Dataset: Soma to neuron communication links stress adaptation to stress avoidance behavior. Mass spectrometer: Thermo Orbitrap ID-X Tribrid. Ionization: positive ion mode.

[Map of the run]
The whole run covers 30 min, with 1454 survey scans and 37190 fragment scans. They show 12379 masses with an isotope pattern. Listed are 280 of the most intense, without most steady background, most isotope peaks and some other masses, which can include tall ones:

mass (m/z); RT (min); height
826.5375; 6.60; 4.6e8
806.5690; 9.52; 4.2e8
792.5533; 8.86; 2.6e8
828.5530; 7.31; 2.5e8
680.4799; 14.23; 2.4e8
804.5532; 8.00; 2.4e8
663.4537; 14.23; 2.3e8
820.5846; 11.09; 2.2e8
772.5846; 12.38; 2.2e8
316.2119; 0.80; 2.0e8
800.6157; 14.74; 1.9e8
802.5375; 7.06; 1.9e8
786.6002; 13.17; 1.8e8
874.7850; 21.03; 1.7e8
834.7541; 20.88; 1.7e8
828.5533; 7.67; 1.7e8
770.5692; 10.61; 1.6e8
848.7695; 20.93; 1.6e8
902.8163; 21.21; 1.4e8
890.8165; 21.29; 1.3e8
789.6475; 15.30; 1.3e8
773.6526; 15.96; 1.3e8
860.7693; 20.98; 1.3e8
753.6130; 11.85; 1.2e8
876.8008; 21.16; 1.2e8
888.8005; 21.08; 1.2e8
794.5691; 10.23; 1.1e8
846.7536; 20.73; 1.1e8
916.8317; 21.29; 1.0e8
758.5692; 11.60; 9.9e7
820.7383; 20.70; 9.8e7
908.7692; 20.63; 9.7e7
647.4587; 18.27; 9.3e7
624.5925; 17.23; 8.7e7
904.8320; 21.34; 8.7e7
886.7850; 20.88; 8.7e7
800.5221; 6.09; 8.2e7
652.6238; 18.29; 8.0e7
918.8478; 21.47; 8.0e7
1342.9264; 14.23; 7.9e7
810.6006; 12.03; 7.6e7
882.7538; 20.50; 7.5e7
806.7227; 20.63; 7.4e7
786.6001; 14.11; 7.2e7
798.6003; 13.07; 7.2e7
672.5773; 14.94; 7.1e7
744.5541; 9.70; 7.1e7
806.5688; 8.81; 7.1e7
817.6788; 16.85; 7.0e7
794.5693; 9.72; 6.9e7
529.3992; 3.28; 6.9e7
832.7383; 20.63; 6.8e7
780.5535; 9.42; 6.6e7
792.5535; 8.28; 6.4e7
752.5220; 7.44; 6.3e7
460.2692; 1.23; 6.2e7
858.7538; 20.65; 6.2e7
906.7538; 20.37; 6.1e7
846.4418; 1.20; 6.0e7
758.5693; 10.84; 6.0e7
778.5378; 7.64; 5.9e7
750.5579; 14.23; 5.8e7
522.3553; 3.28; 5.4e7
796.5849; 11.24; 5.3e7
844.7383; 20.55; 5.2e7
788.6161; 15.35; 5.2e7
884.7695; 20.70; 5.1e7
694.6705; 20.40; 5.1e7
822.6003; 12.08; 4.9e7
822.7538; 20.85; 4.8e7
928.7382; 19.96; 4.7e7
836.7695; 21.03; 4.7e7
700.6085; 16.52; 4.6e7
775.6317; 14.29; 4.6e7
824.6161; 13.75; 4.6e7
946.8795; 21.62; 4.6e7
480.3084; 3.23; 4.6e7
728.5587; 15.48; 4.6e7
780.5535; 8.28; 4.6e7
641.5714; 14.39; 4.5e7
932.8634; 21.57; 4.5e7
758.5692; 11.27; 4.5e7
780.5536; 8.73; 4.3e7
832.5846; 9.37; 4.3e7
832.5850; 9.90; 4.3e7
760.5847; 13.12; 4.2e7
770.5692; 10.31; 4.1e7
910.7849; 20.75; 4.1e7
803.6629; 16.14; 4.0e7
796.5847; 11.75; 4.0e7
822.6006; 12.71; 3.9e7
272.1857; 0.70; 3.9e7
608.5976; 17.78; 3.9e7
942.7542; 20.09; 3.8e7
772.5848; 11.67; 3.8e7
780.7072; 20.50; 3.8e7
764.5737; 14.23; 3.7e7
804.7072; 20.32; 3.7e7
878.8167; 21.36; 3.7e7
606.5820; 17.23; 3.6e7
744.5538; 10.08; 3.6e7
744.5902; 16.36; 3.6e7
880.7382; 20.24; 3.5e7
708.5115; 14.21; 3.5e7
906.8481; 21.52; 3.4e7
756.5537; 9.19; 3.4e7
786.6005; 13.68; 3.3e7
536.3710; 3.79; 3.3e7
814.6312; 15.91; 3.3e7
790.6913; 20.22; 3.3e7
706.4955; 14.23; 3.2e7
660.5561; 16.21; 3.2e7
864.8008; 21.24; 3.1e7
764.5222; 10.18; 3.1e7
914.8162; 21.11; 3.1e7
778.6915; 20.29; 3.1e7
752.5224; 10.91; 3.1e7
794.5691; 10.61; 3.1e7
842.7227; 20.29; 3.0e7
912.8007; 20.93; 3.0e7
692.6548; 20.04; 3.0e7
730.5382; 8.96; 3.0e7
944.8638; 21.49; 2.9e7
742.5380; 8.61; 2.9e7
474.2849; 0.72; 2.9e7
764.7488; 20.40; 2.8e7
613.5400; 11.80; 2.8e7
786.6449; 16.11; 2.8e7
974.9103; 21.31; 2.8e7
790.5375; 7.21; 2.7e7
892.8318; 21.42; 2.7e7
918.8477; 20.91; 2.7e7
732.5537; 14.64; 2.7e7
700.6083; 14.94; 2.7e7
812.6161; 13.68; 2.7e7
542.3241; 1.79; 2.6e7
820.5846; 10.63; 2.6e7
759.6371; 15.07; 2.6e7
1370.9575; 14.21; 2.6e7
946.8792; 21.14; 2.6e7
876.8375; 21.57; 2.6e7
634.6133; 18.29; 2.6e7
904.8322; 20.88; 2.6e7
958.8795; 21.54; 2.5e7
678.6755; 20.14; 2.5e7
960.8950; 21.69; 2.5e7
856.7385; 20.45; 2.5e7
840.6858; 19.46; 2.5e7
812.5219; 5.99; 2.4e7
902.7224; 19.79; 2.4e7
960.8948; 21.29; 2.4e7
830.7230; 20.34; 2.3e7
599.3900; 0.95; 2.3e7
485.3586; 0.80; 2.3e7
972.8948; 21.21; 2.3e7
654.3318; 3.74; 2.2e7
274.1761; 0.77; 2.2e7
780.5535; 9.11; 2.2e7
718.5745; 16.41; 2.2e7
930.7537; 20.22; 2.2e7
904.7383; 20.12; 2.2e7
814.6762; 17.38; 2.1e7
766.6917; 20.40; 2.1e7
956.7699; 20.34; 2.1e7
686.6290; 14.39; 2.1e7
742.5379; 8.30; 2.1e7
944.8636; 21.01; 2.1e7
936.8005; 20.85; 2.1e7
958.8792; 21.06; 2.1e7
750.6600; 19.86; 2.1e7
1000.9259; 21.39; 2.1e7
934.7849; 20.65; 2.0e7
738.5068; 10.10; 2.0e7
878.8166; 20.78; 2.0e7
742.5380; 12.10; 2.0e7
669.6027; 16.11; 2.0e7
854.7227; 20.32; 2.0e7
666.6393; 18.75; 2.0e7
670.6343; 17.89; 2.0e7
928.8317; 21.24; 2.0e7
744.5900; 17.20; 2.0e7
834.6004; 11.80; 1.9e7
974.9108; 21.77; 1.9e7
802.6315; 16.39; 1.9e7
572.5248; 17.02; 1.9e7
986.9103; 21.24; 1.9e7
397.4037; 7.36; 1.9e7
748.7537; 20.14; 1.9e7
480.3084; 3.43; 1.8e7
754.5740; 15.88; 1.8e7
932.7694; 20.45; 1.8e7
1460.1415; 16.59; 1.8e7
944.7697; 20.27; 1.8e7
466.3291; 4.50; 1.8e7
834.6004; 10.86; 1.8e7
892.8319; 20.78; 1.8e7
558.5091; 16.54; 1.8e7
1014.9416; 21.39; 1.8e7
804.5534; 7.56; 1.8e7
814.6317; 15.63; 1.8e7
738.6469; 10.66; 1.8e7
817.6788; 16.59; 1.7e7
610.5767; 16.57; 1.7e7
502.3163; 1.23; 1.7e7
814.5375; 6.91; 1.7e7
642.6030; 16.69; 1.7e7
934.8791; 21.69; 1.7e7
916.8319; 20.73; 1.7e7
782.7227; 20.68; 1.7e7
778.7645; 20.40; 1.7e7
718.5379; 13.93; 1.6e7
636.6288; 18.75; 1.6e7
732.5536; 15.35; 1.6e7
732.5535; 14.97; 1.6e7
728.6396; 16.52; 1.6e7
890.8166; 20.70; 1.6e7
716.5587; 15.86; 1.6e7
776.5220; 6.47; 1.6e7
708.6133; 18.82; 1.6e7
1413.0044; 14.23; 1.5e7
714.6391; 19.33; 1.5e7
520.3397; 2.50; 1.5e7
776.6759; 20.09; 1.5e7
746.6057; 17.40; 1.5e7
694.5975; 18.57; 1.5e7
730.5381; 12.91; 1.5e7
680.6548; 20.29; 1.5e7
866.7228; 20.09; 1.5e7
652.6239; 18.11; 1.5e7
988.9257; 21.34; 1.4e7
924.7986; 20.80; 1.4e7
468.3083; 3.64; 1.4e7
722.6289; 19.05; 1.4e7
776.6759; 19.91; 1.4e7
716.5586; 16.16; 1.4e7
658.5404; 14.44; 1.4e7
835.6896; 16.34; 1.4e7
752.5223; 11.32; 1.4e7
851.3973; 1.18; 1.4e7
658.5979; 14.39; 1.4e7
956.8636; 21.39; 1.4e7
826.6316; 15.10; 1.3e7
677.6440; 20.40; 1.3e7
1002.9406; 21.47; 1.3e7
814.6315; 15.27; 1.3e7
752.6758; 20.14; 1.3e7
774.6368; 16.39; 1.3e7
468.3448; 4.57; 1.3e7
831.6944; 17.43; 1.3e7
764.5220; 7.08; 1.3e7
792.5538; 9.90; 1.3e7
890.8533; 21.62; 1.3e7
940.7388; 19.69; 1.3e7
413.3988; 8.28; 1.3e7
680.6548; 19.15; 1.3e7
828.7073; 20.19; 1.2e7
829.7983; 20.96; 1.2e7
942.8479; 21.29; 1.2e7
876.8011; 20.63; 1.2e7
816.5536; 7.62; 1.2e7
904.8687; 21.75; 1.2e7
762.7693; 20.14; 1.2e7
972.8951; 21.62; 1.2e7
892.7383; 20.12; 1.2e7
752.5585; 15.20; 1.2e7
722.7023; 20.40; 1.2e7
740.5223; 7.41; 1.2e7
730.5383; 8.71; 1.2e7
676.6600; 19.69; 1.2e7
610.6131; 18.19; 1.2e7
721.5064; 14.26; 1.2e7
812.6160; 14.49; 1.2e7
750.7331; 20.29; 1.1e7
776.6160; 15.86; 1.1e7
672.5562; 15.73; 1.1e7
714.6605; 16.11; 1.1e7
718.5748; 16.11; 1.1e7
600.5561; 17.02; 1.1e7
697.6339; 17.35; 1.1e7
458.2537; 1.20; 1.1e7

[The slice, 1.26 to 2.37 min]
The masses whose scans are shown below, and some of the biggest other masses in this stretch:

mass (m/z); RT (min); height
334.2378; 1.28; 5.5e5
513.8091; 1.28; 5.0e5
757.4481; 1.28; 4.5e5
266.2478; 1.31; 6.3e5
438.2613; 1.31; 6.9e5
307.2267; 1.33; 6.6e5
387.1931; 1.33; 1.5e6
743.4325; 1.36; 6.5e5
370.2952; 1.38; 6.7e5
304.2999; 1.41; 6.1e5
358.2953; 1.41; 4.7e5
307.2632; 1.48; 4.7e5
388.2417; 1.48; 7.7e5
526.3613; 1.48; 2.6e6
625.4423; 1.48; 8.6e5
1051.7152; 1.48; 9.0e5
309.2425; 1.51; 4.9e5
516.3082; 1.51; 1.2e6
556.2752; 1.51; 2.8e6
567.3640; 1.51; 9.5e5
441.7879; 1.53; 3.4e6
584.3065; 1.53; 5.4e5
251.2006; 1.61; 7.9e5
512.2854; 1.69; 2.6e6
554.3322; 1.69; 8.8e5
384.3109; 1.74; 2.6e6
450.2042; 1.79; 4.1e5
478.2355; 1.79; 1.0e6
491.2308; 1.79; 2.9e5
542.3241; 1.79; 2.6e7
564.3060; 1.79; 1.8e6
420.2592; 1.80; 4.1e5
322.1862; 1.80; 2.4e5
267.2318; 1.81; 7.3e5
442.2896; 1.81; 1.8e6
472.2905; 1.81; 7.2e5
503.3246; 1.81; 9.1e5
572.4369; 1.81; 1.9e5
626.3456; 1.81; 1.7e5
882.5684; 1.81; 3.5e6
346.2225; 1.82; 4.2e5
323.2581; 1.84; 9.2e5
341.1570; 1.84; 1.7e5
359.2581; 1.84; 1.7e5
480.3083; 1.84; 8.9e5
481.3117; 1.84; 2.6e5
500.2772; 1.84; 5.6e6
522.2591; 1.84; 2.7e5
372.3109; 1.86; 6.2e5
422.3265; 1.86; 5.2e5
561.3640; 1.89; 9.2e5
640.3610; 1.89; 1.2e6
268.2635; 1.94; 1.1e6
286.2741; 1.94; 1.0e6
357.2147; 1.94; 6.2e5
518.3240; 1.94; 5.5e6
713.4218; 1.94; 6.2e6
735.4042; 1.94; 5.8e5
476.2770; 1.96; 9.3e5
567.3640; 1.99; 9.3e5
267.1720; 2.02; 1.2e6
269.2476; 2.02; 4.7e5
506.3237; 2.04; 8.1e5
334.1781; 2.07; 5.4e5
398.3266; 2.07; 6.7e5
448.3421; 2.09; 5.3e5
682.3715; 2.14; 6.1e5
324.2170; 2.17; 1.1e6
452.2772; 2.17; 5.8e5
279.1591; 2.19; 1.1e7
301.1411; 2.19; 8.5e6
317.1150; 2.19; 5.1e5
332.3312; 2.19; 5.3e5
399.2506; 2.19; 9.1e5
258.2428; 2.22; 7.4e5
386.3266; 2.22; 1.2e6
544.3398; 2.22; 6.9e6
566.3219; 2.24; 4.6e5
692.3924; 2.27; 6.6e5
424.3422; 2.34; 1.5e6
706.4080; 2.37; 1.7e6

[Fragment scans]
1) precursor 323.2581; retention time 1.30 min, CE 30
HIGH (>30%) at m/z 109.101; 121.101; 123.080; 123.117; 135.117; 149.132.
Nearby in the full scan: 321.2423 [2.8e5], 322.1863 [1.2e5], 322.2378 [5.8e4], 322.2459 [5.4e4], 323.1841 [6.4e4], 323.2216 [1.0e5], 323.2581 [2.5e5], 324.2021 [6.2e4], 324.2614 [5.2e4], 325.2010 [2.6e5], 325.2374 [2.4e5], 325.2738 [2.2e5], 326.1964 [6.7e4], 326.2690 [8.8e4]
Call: Ion formula C20H35O3+; adduct and structure open.
Fragment ions: 109.101 C8H13+; 121.101 C9H13+; 123.080 C8H11O+; 123.117 C9H15+; 135.117 C10H15+; 149.132 C11H17+

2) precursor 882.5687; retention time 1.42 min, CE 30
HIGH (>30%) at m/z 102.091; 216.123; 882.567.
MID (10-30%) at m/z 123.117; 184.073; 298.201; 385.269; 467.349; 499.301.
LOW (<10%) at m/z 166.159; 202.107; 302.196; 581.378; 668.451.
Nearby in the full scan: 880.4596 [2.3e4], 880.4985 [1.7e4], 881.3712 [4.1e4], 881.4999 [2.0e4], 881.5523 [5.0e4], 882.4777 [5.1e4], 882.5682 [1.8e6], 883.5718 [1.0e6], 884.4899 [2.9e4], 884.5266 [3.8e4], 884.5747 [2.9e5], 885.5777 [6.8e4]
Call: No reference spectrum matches. No formula scored well. Small ions: 166.159 C11H20N+, 123.117 C9H15+, 102.091 C5H12NO+.

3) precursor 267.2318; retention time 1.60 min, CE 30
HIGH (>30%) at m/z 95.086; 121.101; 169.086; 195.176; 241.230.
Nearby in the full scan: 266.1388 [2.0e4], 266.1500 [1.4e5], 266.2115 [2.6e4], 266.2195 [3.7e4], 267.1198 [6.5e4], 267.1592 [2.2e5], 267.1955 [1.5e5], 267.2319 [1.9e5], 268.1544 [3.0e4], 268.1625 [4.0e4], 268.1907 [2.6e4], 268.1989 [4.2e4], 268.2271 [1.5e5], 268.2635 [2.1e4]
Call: Ion formula C17H31O2+; adduct and structure open. A better scan would help confirm this. The spectrum may be mixed.

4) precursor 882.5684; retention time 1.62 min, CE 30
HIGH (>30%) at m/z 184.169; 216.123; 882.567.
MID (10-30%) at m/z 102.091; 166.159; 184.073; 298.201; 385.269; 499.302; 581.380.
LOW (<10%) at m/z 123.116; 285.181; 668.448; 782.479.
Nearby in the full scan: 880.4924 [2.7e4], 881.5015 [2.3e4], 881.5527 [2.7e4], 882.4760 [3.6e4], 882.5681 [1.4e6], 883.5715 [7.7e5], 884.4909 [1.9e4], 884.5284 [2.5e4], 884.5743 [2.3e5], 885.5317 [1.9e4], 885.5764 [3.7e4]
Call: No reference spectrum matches. No formula scored well. Small ions: 166.159 C11H20N+, 123.116 C9H15+, 102.091 C5H12NO+.

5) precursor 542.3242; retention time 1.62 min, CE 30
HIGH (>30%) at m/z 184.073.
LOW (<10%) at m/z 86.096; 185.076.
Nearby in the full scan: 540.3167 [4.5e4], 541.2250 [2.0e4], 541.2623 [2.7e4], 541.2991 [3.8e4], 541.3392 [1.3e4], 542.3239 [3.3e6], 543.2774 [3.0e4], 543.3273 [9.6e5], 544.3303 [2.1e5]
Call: Ion formula C28H49NO7P+; adduct and structure open. Class: Glycerophospholipids.
Fragment ions: 184.073 C5H15NO4P+

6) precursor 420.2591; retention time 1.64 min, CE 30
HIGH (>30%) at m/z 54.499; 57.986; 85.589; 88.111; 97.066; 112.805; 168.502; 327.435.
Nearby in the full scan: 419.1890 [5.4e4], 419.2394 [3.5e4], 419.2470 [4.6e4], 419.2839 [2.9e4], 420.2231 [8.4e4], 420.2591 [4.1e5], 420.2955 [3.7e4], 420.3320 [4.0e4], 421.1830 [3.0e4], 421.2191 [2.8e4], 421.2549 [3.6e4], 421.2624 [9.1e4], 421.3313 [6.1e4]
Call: Best ion formula, uncertain: C20H38NO8+. A better scan would help confirm this. Much of the strong signal is not assigned to this ion.

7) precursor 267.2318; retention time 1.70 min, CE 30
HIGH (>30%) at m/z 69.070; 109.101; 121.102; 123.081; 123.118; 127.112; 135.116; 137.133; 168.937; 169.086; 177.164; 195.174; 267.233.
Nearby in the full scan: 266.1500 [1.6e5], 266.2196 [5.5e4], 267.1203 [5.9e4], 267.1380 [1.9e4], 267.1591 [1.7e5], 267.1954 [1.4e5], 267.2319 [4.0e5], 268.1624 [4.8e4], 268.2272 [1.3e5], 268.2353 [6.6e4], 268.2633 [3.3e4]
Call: Ion formula C17H31O2+; adduct and structure open.
Fragment ions: 69.070 C5H9+; 109.101 C8H13+; 121.102 C9H13+; 123.118 C9H15+; 127.112 C8H15O+; 135.116 C10H15+; 137.133 C10H17+; 177.164 C13H21+ loss of C4H10O2; 195.174 C13H23O+ loss of C4H8O; 267.233 C17H31O2+ (precursor)

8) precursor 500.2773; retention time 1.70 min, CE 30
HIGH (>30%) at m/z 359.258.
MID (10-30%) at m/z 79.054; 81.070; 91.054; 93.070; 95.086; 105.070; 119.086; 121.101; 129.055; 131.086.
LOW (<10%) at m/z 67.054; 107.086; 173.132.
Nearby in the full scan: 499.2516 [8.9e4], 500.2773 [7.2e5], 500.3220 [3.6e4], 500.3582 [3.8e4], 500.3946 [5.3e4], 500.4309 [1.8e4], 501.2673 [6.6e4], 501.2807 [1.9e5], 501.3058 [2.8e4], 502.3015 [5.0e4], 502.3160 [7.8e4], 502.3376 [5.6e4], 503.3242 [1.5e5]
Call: Fragments are those of a lysophosphatidylethanolamine. Mass fits LPE 20:5, C25H42NO7P, as [M+H]+.
Fragment ions: 67.054 C5H7+; 79.054 C6H7+; 81.070 C6H9+; 91.054 C7H7+; 93.070 C7H9+; 95.086 C7H11+; 105.070 C8H9+; 107.086 C8H11+; 119.086 C9H11+; 121.101 C9H13+; 129.055 C6H9O3+; 131.086 C10H11+; 173.132 C13H17+; 359.258 C23H35O3+

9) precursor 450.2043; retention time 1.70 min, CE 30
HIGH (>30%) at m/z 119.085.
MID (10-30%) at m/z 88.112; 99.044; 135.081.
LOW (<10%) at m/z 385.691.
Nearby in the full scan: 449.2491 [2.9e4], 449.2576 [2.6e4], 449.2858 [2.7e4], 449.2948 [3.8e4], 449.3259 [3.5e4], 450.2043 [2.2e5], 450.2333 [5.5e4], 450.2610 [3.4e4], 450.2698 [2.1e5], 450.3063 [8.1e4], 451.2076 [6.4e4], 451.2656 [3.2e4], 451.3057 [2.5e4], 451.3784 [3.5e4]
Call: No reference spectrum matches. Candidate ion formulas, none certain: C23H33NO6P+, score 0.43. Small ions: 119.085 C9H11+, 99.044 C5H7O2+, 88.112 C5H14N+. The spectrum may be mixed.

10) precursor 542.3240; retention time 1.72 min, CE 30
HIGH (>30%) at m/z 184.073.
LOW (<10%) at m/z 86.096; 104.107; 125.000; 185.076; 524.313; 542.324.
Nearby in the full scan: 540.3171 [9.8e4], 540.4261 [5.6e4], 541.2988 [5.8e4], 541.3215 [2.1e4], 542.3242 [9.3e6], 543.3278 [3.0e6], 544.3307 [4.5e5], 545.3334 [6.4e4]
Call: lysophosphatidylcholine; LPC 20:5; C28H48NO7P; [M+H]+.
Fragment ions: 104.107 C5H14NO+; 184.073 C5H15NO4P+; 542.324 C28H49NO7P+ (precursor)

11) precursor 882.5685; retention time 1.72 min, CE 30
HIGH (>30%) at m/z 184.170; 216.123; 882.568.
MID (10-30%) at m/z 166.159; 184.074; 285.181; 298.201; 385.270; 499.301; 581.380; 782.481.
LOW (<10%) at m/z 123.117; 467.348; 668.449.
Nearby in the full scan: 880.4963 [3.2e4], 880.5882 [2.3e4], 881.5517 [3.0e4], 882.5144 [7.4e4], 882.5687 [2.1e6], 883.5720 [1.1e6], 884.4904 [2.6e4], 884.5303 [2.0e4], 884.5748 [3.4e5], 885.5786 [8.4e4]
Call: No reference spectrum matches. No formula scored well. Small ions: 166.159 C11H20N+, 123.117 C9H15+.

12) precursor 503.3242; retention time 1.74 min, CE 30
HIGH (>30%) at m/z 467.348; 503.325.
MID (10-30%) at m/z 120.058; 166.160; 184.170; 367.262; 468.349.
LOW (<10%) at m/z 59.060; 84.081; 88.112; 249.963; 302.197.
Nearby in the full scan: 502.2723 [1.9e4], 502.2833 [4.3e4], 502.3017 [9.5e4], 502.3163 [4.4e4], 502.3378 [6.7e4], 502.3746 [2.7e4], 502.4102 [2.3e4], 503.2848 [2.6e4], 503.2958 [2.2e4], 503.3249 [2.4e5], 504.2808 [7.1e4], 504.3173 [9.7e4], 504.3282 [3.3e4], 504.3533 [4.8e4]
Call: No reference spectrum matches. Candidate ion formulas, none certain: C26H48ClN2O5+, score 0.10. Precursor loses HCl to 467.348. Small ions: 88.112 C5H14N+, 84.081 C5H10N+, 59.060 C2H7N2+.

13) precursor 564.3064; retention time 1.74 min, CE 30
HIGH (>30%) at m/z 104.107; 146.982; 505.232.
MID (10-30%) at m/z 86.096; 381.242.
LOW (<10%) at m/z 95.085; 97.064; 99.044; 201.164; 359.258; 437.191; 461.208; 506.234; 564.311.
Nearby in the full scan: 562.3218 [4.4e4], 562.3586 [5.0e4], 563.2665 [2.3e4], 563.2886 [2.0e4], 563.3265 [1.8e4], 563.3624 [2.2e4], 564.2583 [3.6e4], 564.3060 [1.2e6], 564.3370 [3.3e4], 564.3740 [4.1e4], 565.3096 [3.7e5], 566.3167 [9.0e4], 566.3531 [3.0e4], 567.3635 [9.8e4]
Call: Comes out with scan 10, and together they fit one molecule, C28H48NO7P, as [M+H]+ there and [M+Na]+ here. Likely the lipid LPC 20:5 (C28H48NO7P, [M+Na]+).
Fragment ions: 86.096 C5H12N+; 104.107 C5H14NO+; 146.982 C2H5NaO4P+; 359.258 C23H35O3+; 381.242 C25H33O3+; 505.232 C25H39NaO7P+ loss of C3H9N; 564.311 C28H48NNaO7P+ (precursor)

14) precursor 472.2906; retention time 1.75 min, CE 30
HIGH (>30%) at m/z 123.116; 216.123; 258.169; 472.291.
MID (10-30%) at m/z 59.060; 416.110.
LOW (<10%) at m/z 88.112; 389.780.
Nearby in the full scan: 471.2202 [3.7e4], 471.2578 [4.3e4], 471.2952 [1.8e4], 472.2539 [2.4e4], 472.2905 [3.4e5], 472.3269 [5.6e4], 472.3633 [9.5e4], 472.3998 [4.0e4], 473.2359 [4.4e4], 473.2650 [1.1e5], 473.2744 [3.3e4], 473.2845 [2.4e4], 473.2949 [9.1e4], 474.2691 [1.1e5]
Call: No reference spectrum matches. Candidate ion formulas, none certain: C24H42NO8+, score 0.79. Under C24H42NO8+: fragments: 258.169 C13H24NO4+, 216.123 C10H18NO4+, 123.116 C9H15+.

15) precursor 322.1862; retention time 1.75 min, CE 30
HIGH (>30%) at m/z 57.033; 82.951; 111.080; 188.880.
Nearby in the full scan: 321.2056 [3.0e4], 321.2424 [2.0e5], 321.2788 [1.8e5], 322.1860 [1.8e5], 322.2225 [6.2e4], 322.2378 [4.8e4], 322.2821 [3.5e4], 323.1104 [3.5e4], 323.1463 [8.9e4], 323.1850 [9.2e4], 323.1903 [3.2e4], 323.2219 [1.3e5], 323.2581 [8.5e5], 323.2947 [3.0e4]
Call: Best ion formula, uncertain: C14H28NO7+. This ion alone may not settle the call.
Fragment ions: 57.033 C3H5O+; 111.080 C7H11O+

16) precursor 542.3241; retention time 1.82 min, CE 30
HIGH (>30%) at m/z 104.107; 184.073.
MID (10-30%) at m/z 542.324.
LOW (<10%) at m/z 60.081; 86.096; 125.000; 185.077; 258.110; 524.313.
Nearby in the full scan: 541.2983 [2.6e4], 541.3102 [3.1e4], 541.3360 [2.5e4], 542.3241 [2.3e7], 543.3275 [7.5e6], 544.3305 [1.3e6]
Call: Fragments are those of a lysophosphatidylcholine. Mass fits LPC 20:5, C28H48NO7P, as [M+H]+.
Fragment ions: 86.096 C5H12N+; 104.107 C5H14NO+; 184.073 C5H15NO4P+; 524.313 C28H47NO6P+ loss of H2O; 542.324 C28H49NO7P+ (precursor)

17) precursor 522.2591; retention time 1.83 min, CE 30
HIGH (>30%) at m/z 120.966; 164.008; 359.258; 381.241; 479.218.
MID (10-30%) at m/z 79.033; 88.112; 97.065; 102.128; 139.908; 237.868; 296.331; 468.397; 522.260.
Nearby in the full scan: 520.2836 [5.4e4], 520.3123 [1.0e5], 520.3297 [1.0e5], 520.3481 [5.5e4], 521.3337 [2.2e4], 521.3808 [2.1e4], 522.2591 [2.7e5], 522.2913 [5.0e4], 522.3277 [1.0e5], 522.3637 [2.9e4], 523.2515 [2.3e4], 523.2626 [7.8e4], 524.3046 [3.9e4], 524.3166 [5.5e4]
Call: Elutes with scan 8, and together they fit one molecule, C25H42NO7P, as [M+H]+ there and [M+Na]+ here. That would make the ion C25H42NNaO7P+.

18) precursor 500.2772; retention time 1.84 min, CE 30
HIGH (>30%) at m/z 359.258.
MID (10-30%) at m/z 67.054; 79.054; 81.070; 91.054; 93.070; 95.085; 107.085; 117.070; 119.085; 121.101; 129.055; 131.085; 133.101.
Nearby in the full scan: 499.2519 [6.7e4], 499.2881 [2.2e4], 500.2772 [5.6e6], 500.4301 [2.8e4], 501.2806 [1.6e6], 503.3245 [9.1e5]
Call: lysophosphatidylethanolamine; LPE 20:5; C25H42NO7P; [M+H]+. Double-bond position and branching are not determined.
Fragment ions: 67.054 C5H7+; 79.054 C6H7+; 81.070 C6H9+; 91.054 C7H7+; 93.070 C7H9+; 95.085 C7H11+; 107.085 C8H11+; 117.070 C9H9+; 119.085 C9H11+; 121.101 C9H13+; 129.055 C6H9O3+; 131.085 C10H11+; 133.101 C10H13+; 359.258 C23H35O3+

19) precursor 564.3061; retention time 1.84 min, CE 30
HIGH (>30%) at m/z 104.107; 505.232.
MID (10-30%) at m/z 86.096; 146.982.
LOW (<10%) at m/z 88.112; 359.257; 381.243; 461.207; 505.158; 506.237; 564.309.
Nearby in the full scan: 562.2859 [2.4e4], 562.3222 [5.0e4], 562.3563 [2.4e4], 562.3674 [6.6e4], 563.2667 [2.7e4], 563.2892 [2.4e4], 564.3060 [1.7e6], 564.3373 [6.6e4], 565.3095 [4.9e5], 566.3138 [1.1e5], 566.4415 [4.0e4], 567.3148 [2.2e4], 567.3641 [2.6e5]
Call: Comes out with scan 10, and together they fit one molecule, C28H48NO7P, as [M+H]+ there and [M+Na]+ here. Likely the lipid LPC 20:5 (C28H48NO7P, [M+Na]+).
Fragment ions: 86.096 C5H12N+; 104.107 C5H14NO+; 146.982 C2H5NaO4P+; 381.243 C25H33O3+; 505.232 C25H39NaO7P+ loss of C3H9N; 564.309 C28H48NNaO7P+ (precursor)

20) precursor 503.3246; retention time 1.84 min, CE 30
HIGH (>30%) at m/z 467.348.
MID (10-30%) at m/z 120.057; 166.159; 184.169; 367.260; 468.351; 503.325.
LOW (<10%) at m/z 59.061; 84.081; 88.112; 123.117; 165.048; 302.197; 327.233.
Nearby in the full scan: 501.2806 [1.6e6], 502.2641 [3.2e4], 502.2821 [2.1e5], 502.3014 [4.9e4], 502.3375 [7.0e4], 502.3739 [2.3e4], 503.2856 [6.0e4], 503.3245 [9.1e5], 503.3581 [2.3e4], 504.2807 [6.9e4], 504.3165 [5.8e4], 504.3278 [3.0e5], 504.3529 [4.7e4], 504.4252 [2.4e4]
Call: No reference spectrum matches. Candidate ion formulas, none certain: C26H48ClN2O5+, score 0.18. Precursor loses HCl to 467.348. Small ions: 166.159 C11H20N+, 84.081 C5H10N+.

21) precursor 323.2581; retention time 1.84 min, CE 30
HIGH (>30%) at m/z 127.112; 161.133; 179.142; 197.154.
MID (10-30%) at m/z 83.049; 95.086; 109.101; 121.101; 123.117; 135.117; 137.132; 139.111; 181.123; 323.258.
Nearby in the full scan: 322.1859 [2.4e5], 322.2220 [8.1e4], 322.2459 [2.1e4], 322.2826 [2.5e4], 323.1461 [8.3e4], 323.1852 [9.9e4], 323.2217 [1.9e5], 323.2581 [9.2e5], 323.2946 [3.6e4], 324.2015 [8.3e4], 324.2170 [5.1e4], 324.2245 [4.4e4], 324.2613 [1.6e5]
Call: Ion formula C20H35O3+; adduct and structure open.
Fragment ions: 83.049 C5H7O+; 95.086 C7H11+; 109.101 C8H13+; 121.101 C9H13+; 123.117 C9H15+; 127.112 C8H15O+; 135.117 C10H15+; 137.132 C10H17+; 139.111 C9H15O+; 179.142 C12H19O+; 181.123 C11H17O2+; 197.154 C12H21O2+; 323.258 C20H35O3+ (precursor)

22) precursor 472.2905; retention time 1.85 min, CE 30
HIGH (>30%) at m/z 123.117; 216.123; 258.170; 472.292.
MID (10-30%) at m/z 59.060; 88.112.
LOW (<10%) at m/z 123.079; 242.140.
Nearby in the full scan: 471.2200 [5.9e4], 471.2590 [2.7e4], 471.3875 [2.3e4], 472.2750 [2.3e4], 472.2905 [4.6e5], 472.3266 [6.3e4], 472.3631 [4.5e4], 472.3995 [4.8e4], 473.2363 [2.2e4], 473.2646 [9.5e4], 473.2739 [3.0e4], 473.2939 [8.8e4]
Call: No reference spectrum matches. No formula scored well. Small ions: 123.117 C9H15+, 59.060 C2H7N2+.

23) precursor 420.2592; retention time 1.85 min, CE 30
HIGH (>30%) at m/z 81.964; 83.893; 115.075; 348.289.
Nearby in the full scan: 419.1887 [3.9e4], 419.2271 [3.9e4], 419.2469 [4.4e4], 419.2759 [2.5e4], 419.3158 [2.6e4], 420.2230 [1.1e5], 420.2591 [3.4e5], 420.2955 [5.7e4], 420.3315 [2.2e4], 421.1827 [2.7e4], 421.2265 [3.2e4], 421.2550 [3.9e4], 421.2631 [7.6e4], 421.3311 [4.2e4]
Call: Best ion formula, uncertain: C20H38NO8+. A better scan would help confirm this. Much of the strong signal is not assigned to this ion.

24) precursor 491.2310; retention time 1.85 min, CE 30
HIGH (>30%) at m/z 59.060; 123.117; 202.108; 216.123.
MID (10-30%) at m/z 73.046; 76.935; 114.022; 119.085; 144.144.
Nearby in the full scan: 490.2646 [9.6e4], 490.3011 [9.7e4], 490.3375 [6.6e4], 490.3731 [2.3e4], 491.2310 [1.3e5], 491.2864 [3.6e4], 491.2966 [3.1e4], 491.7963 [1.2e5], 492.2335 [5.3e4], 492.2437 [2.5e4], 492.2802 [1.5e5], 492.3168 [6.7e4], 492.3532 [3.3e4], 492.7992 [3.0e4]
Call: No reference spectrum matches. No formula scored well. Small ions: 119.085 C9H11+, 59.060 C2H7N2+. The spectrum may be mixed.

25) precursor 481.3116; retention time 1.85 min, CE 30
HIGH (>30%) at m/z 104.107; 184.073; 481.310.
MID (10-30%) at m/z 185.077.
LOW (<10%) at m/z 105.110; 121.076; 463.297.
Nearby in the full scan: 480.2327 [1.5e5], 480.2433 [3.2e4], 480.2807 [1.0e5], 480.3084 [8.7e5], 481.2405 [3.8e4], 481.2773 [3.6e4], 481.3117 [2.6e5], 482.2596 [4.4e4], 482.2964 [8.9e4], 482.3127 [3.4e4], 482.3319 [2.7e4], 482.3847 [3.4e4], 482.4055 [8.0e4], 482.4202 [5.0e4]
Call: A weak lead: LPC 15:1, C23H46NO7P, [M+H]+. The selected precursor is its M+1 isotope peak.

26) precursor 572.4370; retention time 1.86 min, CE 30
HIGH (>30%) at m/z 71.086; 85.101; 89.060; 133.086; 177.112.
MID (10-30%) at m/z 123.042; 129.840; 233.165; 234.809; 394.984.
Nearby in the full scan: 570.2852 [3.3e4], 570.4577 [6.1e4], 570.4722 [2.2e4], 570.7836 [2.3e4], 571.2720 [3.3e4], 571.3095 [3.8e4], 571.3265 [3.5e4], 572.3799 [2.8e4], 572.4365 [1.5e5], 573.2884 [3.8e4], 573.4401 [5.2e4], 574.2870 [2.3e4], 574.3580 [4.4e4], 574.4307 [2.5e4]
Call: [M+NH4]+ of C28H58O10; a weak lead is CCCCCCCCCCOCCOCCOCCOCCOCCOCCOCCOCCOCCO or something close to it.
Fragment ions: 71.086 C5H11+; 85.101 C6H13+; 89.060 C4H9O2+; 133.086 C6H13O3+; 177.112 C8H17O4+

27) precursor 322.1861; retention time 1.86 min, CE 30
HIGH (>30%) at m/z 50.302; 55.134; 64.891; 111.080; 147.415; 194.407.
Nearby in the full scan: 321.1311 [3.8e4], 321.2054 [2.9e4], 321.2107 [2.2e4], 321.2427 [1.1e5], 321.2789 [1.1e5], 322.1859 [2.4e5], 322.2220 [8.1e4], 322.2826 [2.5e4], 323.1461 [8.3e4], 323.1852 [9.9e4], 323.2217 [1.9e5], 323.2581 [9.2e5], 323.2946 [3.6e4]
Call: Best ion formula, uncertain: C14H28NO7+. This ion alone may not settle the call. Much of the strong signal is not assigned to this ion.

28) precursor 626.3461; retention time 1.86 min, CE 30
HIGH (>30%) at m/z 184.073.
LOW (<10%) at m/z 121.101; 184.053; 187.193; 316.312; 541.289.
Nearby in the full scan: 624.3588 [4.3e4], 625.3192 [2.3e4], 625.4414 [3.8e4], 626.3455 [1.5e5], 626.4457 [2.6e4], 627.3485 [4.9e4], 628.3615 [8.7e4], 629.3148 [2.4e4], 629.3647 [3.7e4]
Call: Likely the lipid PC 24:6;O (C32H52NO9P, [M+H]+). A better scan would help confirm this.
Fragment ions: 121.101 C9H13+; 184.073 C5H15NO4P+

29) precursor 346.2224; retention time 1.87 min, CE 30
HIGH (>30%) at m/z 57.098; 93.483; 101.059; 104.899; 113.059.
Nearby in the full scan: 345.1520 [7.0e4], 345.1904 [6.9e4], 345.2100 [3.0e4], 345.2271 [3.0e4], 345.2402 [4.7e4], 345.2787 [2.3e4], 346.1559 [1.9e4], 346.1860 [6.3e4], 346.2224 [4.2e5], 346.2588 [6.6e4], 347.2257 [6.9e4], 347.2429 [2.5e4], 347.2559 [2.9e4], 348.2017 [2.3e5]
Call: Ion formula C17H32NO6+; adduct and structure open. Much of the strong signal is not assigned to this ion.

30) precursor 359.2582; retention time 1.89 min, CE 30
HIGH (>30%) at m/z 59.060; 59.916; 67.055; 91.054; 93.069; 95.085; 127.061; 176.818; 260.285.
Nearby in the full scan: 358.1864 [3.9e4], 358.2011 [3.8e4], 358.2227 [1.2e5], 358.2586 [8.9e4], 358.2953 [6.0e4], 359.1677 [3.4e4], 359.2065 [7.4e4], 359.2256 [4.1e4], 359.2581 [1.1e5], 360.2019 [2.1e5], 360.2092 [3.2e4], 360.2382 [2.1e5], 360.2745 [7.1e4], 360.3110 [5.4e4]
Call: Appears at about the same time as scan 8, which has this ion among its fragments, so it may be a piece formed before the scan. Without that clue: Best ion formula, uncertain: C23H35O3+. The spectrum may be mixed.
Possible structures for C23H38O5 [M+H-2H2O]+ (probability): Gemeprost, CCCCC(C)(C)C(O)C=CC1C(O)CC(=O)C1CCCCC=CC(=O)OC (25%); something else (75%)
Fragment ions: 67.055 C5H7+; 91.054 C7H7+; 93.069 C7H9+; 95.085 C7H11+

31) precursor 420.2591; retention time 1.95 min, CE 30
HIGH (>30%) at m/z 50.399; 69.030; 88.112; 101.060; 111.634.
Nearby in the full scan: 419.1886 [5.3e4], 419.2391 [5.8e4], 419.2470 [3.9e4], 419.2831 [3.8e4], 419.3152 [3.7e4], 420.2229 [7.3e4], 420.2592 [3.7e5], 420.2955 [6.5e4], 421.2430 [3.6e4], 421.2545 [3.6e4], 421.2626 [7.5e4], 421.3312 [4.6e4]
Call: Best ion formula, uncertain: C20H38NO8+. A better scan would help confirm this. Much of the strong signal is not assigned to this ion.

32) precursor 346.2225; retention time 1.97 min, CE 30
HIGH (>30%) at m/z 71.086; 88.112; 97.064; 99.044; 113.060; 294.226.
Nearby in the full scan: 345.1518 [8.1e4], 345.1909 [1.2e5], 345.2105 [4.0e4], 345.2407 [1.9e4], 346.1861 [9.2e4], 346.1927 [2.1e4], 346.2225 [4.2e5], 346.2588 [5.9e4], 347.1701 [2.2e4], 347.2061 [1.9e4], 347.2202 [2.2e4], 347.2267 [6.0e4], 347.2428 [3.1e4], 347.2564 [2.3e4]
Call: Best ion formula, uncertain: C17H32NO6+.
Fragment ions: 71.086 C5H11+; 88.112 C5H14N+; 97.064 C6H9O+; 99.044 C5H7O2+; 113.060 C6H9O2+

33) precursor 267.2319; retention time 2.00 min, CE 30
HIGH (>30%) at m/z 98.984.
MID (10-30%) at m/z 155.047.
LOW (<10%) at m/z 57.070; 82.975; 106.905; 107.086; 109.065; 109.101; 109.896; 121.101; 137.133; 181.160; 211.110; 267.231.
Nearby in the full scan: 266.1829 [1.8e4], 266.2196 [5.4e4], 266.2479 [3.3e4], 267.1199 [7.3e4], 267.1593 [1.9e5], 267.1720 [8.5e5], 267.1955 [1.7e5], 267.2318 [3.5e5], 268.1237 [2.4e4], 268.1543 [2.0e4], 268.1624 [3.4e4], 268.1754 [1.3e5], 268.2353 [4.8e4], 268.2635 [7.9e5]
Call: Ion formula C17H31O2+; adduct and structure open. A better scan would help confirm this. Much of the strong signal is not assigned to this ion. The spectrum may be mixed.

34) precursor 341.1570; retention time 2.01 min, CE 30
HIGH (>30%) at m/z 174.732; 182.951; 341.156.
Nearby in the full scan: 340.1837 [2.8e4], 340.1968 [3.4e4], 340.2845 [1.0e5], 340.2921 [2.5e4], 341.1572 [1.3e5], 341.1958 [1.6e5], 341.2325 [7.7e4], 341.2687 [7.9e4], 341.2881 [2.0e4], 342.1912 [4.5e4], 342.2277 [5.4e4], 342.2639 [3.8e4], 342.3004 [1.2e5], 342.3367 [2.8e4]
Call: Best ion formula, uncertain: C15H26NaO7+. This ion alone may not settle the call. Much of the strong signal is not assigned to this ion. The spectrum may be mixed.

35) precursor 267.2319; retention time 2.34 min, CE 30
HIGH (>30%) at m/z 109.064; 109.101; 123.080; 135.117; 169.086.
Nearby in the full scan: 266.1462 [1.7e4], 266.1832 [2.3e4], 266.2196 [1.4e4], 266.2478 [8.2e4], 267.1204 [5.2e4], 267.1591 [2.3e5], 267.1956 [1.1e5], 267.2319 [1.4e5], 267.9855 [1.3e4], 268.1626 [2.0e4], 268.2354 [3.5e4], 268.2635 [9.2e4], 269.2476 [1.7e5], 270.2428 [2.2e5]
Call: Best ion formula, uncertain: C17H31O2+. The spectrum may be mixed.
Possible structures for C17H30O2 [M+H]+ (probability): Hydroprene, CCOC(=O)C=C(C)C=CCC(C)CCCC(C)C (30%); Capensifuranone, CCCC(C)CC(C)CC(C)C1OC(=O)C(C)=C1C (9%); 13-hydroxy-5,9,13-trimethyltetradeca-4,6-dien-3-one, CCC(=O)C=C(C)C=CCC(C)CCCC(C)(C)O (4%); something else (57%)
Fragment ions: 109.064 C7H9O+; 109.101 C8H13+; 123.080 C8H11O+; 135.117 C10H15+

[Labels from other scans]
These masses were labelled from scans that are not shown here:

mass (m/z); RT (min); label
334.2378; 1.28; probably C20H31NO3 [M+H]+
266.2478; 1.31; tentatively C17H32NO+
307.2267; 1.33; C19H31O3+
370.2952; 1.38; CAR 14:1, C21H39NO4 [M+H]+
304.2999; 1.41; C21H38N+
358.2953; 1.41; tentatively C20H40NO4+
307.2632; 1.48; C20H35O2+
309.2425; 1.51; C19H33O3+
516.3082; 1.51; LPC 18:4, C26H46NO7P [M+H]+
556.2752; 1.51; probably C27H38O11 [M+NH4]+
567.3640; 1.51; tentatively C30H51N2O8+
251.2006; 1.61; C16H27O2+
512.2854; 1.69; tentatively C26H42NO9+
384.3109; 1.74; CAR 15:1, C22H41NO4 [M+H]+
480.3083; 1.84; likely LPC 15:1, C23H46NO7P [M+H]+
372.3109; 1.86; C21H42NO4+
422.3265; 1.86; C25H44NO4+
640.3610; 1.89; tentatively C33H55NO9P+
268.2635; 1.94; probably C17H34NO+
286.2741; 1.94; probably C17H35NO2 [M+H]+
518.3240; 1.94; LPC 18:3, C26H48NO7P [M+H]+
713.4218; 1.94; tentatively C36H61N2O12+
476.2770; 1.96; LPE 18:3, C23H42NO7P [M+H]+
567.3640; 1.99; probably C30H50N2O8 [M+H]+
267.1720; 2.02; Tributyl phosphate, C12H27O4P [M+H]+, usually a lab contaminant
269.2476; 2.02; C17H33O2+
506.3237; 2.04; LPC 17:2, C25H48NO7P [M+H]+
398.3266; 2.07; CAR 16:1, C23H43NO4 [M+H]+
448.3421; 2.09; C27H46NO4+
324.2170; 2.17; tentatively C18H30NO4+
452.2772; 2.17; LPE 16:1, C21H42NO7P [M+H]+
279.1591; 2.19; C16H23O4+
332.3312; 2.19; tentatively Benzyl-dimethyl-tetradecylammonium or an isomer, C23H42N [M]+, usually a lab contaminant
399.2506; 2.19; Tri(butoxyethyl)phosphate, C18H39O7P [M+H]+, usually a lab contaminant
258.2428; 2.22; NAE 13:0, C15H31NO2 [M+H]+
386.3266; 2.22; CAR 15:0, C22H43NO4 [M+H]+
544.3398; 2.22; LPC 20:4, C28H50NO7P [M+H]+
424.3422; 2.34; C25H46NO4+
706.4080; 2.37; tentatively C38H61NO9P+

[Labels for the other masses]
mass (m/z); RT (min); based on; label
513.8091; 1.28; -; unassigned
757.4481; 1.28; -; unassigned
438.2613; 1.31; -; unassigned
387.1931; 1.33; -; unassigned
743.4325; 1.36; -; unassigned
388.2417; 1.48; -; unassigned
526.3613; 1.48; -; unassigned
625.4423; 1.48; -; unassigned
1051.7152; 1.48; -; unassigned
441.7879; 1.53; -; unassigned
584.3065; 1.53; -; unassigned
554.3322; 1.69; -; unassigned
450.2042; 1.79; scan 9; unassigned
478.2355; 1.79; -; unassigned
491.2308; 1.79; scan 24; unassigned
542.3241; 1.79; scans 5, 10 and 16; LPC 20:5, C28H48NO7P [M+H]+
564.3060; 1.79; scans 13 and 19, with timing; probably [M+Na]+ of the molecule that gives 542.3241 (LPC 20:5)
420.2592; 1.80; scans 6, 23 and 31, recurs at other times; tentatively C20H38NO8+ (the spectrum may be mixed) (perhaps background, or a peak's tail)
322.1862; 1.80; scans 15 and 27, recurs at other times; tentatively C14H28NO7+ (perhaps background, or a peak's tail)
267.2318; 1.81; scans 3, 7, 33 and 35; probably C17H31O2+ (the spectrum may be mixed)
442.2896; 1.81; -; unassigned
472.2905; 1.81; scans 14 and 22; unassigned
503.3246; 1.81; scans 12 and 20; unassigned
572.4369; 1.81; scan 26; tentatively CCCCCCCCCCOCCOCCOCCOCCOCCOCCOCCOCCOCCO or an isomer, C28H58O10 [M+NH4]+, usually a lab contaminant
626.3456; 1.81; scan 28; likely PC 24:6;O, C32H52NO9P [M+H]+
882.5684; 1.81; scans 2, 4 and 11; unassigned
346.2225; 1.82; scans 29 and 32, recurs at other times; probably C17H32NO6+ (the spectrum may be mixed) (perhaps background, or a peak's tail)
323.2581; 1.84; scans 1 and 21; C20H35O3+
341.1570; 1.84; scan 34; tentatively C15H26NaO7+ (the spectrum may be mixed)
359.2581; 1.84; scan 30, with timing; C23H35O3+, probably an in-source fragment of the molecule that gives 500.2772 (LPE 20:5)
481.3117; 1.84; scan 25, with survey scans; probably an isotope peak of 480.3083
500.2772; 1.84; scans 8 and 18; LPE 20:5, C25H42NO7P [M+H]+
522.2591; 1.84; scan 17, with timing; probably [M+Na]+ of the molecule that gives 500.2772 (LPE 20:5)
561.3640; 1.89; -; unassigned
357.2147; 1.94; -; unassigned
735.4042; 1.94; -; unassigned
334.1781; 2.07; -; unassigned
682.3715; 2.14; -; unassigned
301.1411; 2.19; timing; probably [M+Na]+ of the molecule that gives 279.1591 (C16H22O4)
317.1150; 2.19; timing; probably [M+K]+ of the molecule that gives 279.1591 (C16H22O4)
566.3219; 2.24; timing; probably [M+Na]+ of the molecule that gives 544.3398 (LPC 20:4)
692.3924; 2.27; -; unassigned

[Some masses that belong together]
- At 1.79 min, 2 masses probably come from one molecule, LPC 20:5 (C28H48NO7P): 542.3241 [M+H]+ and 564.3060 [M+Na]+.
- At 1.84 min, 3 masses probably come from one molecule, LPE 20:5 (C25H42NO7P): 500.2772 [M+H]+, 522.2591 [M+Na]+ and 359.2581 fragment.
- At 2.19 min, 3 masses probably come from one molecule, C16H22O4: 279.1591 [M+H]+, 301.1411 [M+Na]+ and 317.1150 [M+K]+.
- At 2.22 min, 2 masses probably come from one molecule, LPC 20:4 (C28H50NO7P): 544.3398 [M+H]+ and 566.3219 [M+Na]+.